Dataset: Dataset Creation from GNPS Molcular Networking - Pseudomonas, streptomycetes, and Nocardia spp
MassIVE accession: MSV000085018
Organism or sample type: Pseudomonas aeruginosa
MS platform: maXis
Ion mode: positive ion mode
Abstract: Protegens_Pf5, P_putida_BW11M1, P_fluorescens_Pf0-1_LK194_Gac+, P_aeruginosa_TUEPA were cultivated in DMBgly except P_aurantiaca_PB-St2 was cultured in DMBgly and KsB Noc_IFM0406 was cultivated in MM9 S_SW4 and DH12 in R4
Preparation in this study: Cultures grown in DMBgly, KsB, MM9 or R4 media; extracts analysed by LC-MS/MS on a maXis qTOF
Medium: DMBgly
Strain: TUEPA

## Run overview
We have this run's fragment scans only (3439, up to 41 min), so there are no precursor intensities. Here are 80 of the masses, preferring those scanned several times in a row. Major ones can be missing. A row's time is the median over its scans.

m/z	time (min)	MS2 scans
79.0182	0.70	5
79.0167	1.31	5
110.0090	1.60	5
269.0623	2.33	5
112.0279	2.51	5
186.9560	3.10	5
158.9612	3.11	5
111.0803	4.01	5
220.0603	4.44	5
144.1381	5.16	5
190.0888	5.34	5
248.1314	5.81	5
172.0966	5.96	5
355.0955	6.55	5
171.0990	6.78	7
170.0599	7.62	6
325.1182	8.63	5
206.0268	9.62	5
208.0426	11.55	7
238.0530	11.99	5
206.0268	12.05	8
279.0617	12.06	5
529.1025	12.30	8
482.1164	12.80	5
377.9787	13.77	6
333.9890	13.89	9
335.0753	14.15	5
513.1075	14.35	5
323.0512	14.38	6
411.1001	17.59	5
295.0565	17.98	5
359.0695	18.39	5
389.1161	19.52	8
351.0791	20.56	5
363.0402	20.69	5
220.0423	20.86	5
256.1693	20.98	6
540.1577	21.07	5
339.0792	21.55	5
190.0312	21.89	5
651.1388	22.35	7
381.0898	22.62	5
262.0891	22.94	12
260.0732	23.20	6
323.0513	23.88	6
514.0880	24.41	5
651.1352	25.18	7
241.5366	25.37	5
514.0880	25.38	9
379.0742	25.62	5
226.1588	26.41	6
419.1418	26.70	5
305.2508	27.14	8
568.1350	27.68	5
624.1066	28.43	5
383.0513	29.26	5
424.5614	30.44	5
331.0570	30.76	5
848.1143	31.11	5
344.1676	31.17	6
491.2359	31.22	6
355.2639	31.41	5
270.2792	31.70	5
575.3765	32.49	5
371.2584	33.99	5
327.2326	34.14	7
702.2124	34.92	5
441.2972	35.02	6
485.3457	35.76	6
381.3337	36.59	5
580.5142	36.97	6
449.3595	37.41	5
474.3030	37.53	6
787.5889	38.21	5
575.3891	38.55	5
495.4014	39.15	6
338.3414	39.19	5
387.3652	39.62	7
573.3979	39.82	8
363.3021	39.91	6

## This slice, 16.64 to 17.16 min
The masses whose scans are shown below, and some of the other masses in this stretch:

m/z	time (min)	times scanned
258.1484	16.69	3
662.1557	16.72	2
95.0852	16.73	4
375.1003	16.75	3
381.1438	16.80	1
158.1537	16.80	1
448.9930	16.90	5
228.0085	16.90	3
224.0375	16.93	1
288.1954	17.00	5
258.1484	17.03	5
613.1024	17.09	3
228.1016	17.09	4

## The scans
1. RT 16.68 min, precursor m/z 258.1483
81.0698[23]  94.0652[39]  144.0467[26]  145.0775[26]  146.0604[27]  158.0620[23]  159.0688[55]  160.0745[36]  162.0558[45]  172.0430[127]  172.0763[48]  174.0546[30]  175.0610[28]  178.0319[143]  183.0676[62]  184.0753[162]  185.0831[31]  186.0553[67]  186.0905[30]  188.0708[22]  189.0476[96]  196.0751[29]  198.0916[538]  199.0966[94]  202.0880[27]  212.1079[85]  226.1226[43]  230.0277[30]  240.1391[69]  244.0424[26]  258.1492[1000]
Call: Ranked ion formulas (unconfirmed): C16H20NO2+ 0.92. If right, neutral C16H19NO2, [M+H]+. Assuming C16H20NO2+: fragment formulas: 240.1391 C16H18NO+, 226.1226 C15H16NO+, 212.1079 C14H14NO+, 198.0916 C13H12NO+, 196.0751 C13H10NO+, 188.0708 C11H10NO2+, 186.0553 C11H8NO2+, 184.0753 C12H10NO+, 174.0546 C10H8NO2+, 172.0763 C11H10NO+, 162.0558 C9H8NO2+, 146.0604 C9H8NO+, 94.0652 C6H8N+, 81.0698 C6H9+. Neutral losses: H2O to 240.1391, C2H6O to 212.1079.

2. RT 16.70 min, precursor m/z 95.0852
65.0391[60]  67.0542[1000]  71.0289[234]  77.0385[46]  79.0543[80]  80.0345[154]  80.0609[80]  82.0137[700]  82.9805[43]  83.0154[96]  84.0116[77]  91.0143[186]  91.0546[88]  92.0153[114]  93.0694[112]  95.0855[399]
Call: Composition C7H11+; not identified further. This scan alone may not settle the call.

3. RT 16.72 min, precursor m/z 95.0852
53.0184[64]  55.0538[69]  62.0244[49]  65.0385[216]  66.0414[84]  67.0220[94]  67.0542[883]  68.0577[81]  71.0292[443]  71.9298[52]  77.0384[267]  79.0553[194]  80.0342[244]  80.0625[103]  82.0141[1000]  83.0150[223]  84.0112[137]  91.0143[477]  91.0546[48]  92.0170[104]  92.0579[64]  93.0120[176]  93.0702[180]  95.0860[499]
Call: Composition C7H11+; not identified further. This scan alone may not settle the call. Much of the strong signal is not assigned to this ion.

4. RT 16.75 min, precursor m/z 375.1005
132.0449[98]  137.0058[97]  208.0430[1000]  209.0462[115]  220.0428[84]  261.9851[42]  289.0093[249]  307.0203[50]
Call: Ranked ion formulas (unconfirmed): C18H19N2O5S+ 0.50.

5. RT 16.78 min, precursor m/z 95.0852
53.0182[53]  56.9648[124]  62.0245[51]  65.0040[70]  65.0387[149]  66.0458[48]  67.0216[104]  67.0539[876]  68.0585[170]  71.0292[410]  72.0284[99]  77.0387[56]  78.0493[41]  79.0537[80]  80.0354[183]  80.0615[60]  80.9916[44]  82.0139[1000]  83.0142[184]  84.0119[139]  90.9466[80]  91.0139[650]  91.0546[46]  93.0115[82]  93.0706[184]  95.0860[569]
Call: Composition C7H11+; not identified further. This scan alone may not settle the call. Much of the strong signal is not assigned to this ion.

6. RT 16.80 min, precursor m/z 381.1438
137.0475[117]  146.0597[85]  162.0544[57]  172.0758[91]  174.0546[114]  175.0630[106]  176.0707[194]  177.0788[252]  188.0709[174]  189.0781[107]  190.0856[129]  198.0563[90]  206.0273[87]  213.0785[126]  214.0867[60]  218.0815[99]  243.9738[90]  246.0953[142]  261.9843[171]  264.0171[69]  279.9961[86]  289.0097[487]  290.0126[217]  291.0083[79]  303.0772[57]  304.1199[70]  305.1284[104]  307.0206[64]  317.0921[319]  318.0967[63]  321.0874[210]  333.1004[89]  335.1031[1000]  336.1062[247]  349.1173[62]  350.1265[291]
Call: C21H21N2O5+; most likely C21H20N2O5 as [M+H]+. No structure assigned.
Peaks:
137.0475 C7H7NO2+•
146.0597 C9H8NO+
162.0544 C9H8NO2+
172.0758 C11H10NO+
174.0546 C10H8NO2+
175.0630 C10H9NO2+•
176.0707 C10H10NO2+
177.0788 C10H11NO2+•
188.0709 C11H10NO2+
189.0781 C11H11NO2+•
190.0856 C11H12NO2+
213.0785 C13H11NO2+•
214.0867 C13H12NO2+
218.0815 C12H12NO3+
303.0772 C18H11N2O3+
305.1284 C19H17N2O2+ loss of C2H4O3
317.0921 C19H13N2O3+
321.0874 C18H13N2O4+ loss of C3H8O
335.1031 C19H15N2O4+ loss of C2H6O
349.1173 C20H17N2O4+ loss of CH4O
350.1265 C20H18N2O4+•

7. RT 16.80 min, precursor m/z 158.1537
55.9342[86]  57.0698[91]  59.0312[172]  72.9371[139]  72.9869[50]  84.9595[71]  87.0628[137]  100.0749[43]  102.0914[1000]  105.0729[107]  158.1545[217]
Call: Composition C9H20NO+; not identified further.
Peaks:
57.0698 C4H9+
100.0749 C5H10NO+ loss of C4H10
102.0914 C5H12NO+ loss of C4H8
158.1545 C9H20NO+ precursor

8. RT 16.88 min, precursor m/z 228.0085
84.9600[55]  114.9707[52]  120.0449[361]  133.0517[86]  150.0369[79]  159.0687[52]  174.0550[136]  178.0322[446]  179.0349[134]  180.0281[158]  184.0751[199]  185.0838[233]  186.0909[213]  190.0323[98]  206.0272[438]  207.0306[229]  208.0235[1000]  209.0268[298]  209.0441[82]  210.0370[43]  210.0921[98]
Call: Ion formula probably C10H7NNaO2S+. This ion alone may not settle the call. Much of the strong signal is not assigned to this ion.

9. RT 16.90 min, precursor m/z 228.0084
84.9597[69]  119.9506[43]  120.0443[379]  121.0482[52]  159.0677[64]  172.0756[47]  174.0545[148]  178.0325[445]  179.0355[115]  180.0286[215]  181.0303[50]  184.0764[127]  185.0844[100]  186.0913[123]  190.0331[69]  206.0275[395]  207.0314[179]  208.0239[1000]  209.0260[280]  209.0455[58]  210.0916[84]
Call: Ion formula probably C10H7NNaO2S+. This ion alone may not settle the call. Much of the strong signal is not assigned to this ion.

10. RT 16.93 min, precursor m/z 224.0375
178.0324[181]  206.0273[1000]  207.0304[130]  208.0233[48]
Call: C10H10NO3S+; most likely C10H9NO3S as [M+H]+. No structure assigned.
Chance of each structure for C10H9NO3S [M+H]+:
0.13 Dihydroaeruginoic acid, O=C(O)C1CSC(c2ccccc2O)=N1
0.87 something else
Peaks:
178.0324 C9H8NOS+ loss of CH2O2
206.0273 C10H8NO2S+ loss of H2O

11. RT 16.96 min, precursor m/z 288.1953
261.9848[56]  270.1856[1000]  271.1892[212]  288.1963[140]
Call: Ion formula probably C18H26NO2+. This spectrum alone may not be enough to confirm it.
Peaks:
270.1856 C18H24NO+ loss of H2O
288.1963 C18H26NO2+ precursor

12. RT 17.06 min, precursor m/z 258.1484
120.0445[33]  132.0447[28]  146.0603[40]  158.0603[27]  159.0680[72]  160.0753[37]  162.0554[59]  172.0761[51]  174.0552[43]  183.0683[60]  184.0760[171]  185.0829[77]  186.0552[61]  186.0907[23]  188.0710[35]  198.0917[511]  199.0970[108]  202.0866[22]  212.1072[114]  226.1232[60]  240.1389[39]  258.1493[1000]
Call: Level 4: C16H20NO2+.
Peaks:
120.0445 C7H6NO+
132.0447 C8H6NO+
146.0603 C9H8NO+
158.0603 C10H8NO+
159.0680 C10H9NO+•
160.0753 C10H10NO+ loss of C6H10O
162.0554 C9H8NO2+ loss of C7H12
172.0761 C11H10NO+ loss of C5H10O
174.0552 C10H8NO2+ loss of C6H12
183.0683 C12H9NO+•
184.0760 C12H10NO+ loss of C4H10O
185.0829 C12H11NO+•
186.0552 C11H8NO2+ loss of C5H12
186.0907 C12H12NO+ loss of C4H8O
188.0710 C11H10NO2+ loss of C5H10
198.0917 C13H12NO+ loss of C3H8O
202.0866 C12H12NO2+ loss of C4H8
212.1072 C14H14NO+ loss of C2H6O
226.1232 C15H16NO+ loss of CH4O
240.1389 C16H18NO+ loss of H2O
258.1493 C16H20NO2+ precursor

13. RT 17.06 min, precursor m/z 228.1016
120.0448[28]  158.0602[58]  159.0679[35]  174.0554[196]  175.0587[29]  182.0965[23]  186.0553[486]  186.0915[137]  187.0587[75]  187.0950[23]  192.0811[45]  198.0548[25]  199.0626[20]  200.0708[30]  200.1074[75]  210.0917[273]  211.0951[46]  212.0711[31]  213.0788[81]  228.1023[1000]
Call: [M+H]+ of C14H13NO2, probably 2,2-dimethyl-4aH-pyrano[3,2-c]quinolin-5-one, CC1(C)C=CC2C(=O)N=c3ccccc3=C2O1.
Chance of each structure for C14H13NO2 [M+H]+:
0.71 2,2-dimethyl-4aH-pyrano[3,2-c]quinolin-5-one, CC1(C)C=CC2C(=O)N=c3ccccc3=C2O1
0.29 something else
Peaks:
120.0448 C7H6NO+
158.0602 C10H8NO+ loss of C4H6O
174.0554 C10H8NO2+ loss of C4H6
182.0965 C13H12N+ loss of CH2O2
186.0553 C11H8NO2+ loss of C3H6
186.0915 C12H12NO+ loss of C2H2O
192.0811 C14H10N+ loss of 2 H2O
198.0548 C12H8NO2+ loss of C2H6
200.0708 C12H10NO2+ loss of C2H4
200.1074 C13H14NO+ loss of CO
210.0917 C14H12NO+ loss of H2O
212.0711 C13H10NO2+ loss of CH4
213.0788 C13H11NO2+•
228.1023 C14H14NO2+ precursor

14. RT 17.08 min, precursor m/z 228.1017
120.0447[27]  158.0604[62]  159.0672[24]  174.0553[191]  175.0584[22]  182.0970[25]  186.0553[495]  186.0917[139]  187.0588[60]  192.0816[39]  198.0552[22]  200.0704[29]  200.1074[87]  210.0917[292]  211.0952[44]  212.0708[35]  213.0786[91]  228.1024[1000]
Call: [M+H]+ of C14H13NO2, probably 2,2-dimethyl-4aH-pyrano[3,2-c]quinolin-5-one, CC1(C)C=CC2C(=O)N=c3ccccc3=C2O1.
Chance of each structure for C14H13NO2 [M+H]+:
0.71 2,2-dimethyl-4aH-pyrano[3,2-c]quinolin-5-one, CC1(C)C=CC2C(=O)N=c3ccccc3=C2O1
0.29 something else
Peaks:
120.0447 C7H6NO+
158.0604 C10H8NO+ loss of C4H6O
174.0553 C10H8NO2+ loss of C4H6
182.0970 C13H12N+ loss of CH2O2
186.0553 C11H8NO2+ loss of C3H6
186.0917 C12H12NO+ loss of C2H2O
192.0816 C14H10N+ loss of 2 H2O
198.0552 C12H8NO2+ loss of C2H6
200.0704 C12H10NO2+ loss of C2H4
200.1074 C13H14NO+ loss of CO
210.0917 C14H12NO+ loss of H2O
212.0708 C13H10NO2+ loss of CH4
213.0786 C13H11NO2+•
228.1024 C14H14NO2+ precursor

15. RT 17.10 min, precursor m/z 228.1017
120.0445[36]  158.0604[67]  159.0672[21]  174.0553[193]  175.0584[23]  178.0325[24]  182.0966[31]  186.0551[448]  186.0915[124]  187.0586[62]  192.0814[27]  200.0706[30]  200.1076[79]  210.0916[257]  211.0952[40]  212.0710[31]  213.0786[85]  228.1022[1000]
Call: [M+H]+ of C14H13NO2, probably 2,2-dimethyl-4aH-pyrano[3,2-c]quinolin-5-one, CC1(C)C=CC2C(=O)N=c3ccccc3=C2O1. Class: Quinolines and derivatives.
Chance of each structure for C14H13NO2 [M+H]+:
0.71 2,2-dimethyl-4aH-pyrano[3,2-c]quinolin-5-one, CC1(C)C=CC2C(=O)N=c3ccccc3=C2O1
0.29 something else
Peaks:
120.0445 C7H6NO+
158.0604 C10H8NO+ loss of C4H6O
174.0553 C10H8NO2+ loss of C4H6
182.0966 C13H12N+ loss of CH2O2
186.0551 C11H8NO2+ loss of C3H6
186.0915 C12H12NO+ loss of C2H2O
192.0814 C14H10N+ loss of 2 H2O
200.0706 C12H10NO2+ loss of C2H4
200.1076 C13H14NO+ loss of CO
210.0916 C14H12NO+ loss of H2O
212.0710 C13H10NO2+ loss of CH4
213.0786 C13H11NO2+•
228.1022 C14H14NO2+ precursor

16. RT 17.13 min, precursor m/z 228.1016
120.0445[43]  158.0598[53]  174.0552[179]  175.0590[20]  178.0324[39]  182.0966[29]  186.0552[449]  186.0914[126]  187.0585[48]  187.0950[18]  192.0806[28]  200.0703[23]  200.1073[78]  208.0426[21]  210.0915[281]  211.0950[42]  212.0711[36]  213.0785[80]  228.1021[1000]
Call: [M+H]+ of C14H13NO2, probably 2,2-dimethyl-4aH-pyrano[3,2-c]quinolin-5-one, CC1(C)C=CC2C(=O)N=c3ccccc3=C2O1.
Chance of each structure for C14H13NO2 [M+H]+:
0.71 2,2-dimethyl-4aH-pyrano[3,2-c]quinolin-5-one, CC1(C)C=CC2C(=O)N=c3ccccc3=C2O1
0.29 something else
Peaks:
120.0445 C7H6NO+
158.0598 C10H8NO+ loss of C4H6O
174.0552 C10H8NO2+ loss of C4H6
182.0966 C13H12N+ loss of CH2O2
186.0552 C11H8NO2+ loss of C3H6
186.0914 C12H12NO+ loss of C2H2O
192.0806 C14H10N+ loss of 2 H2O
200.0703 C12H10NO2+ loss of C2H4
200.1073 C13H14NO+ loss of CO
210.0915 C14H12NO+ loss of H2O
212.0711 C13H10NO2+ loss of CH4
213.0785 C13H11NO2+•
228.1021 C14H14NO2+ precursor

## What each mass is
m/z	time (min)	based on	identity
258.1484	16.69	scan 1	unknown
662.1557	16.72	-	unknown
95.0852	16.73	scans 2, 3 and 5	probably C7H11+
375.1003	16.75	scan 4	unknown
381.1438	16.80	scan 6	probably C21H20N2O5 [M+H]+
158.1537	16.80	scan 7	C9H20NO+
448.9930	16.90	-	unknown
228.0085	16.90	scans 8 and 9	tentatively C10H7NNaO2S+ (the spectrum may be mixed)
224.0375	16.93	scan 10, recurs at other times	probably C10H9NO3S [M+H]+ (perhaps background, or a peak's tail)
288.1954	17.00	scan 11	tentatively C18H26NO2+
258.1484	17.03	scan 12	C16H20NO2+
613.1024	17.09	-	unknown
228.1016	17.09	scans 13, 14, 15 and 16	likely 2,2-dimethyl-4aH-pyrano[3,2-c]quinolin-5-one, C14H13NO2 [M+H]+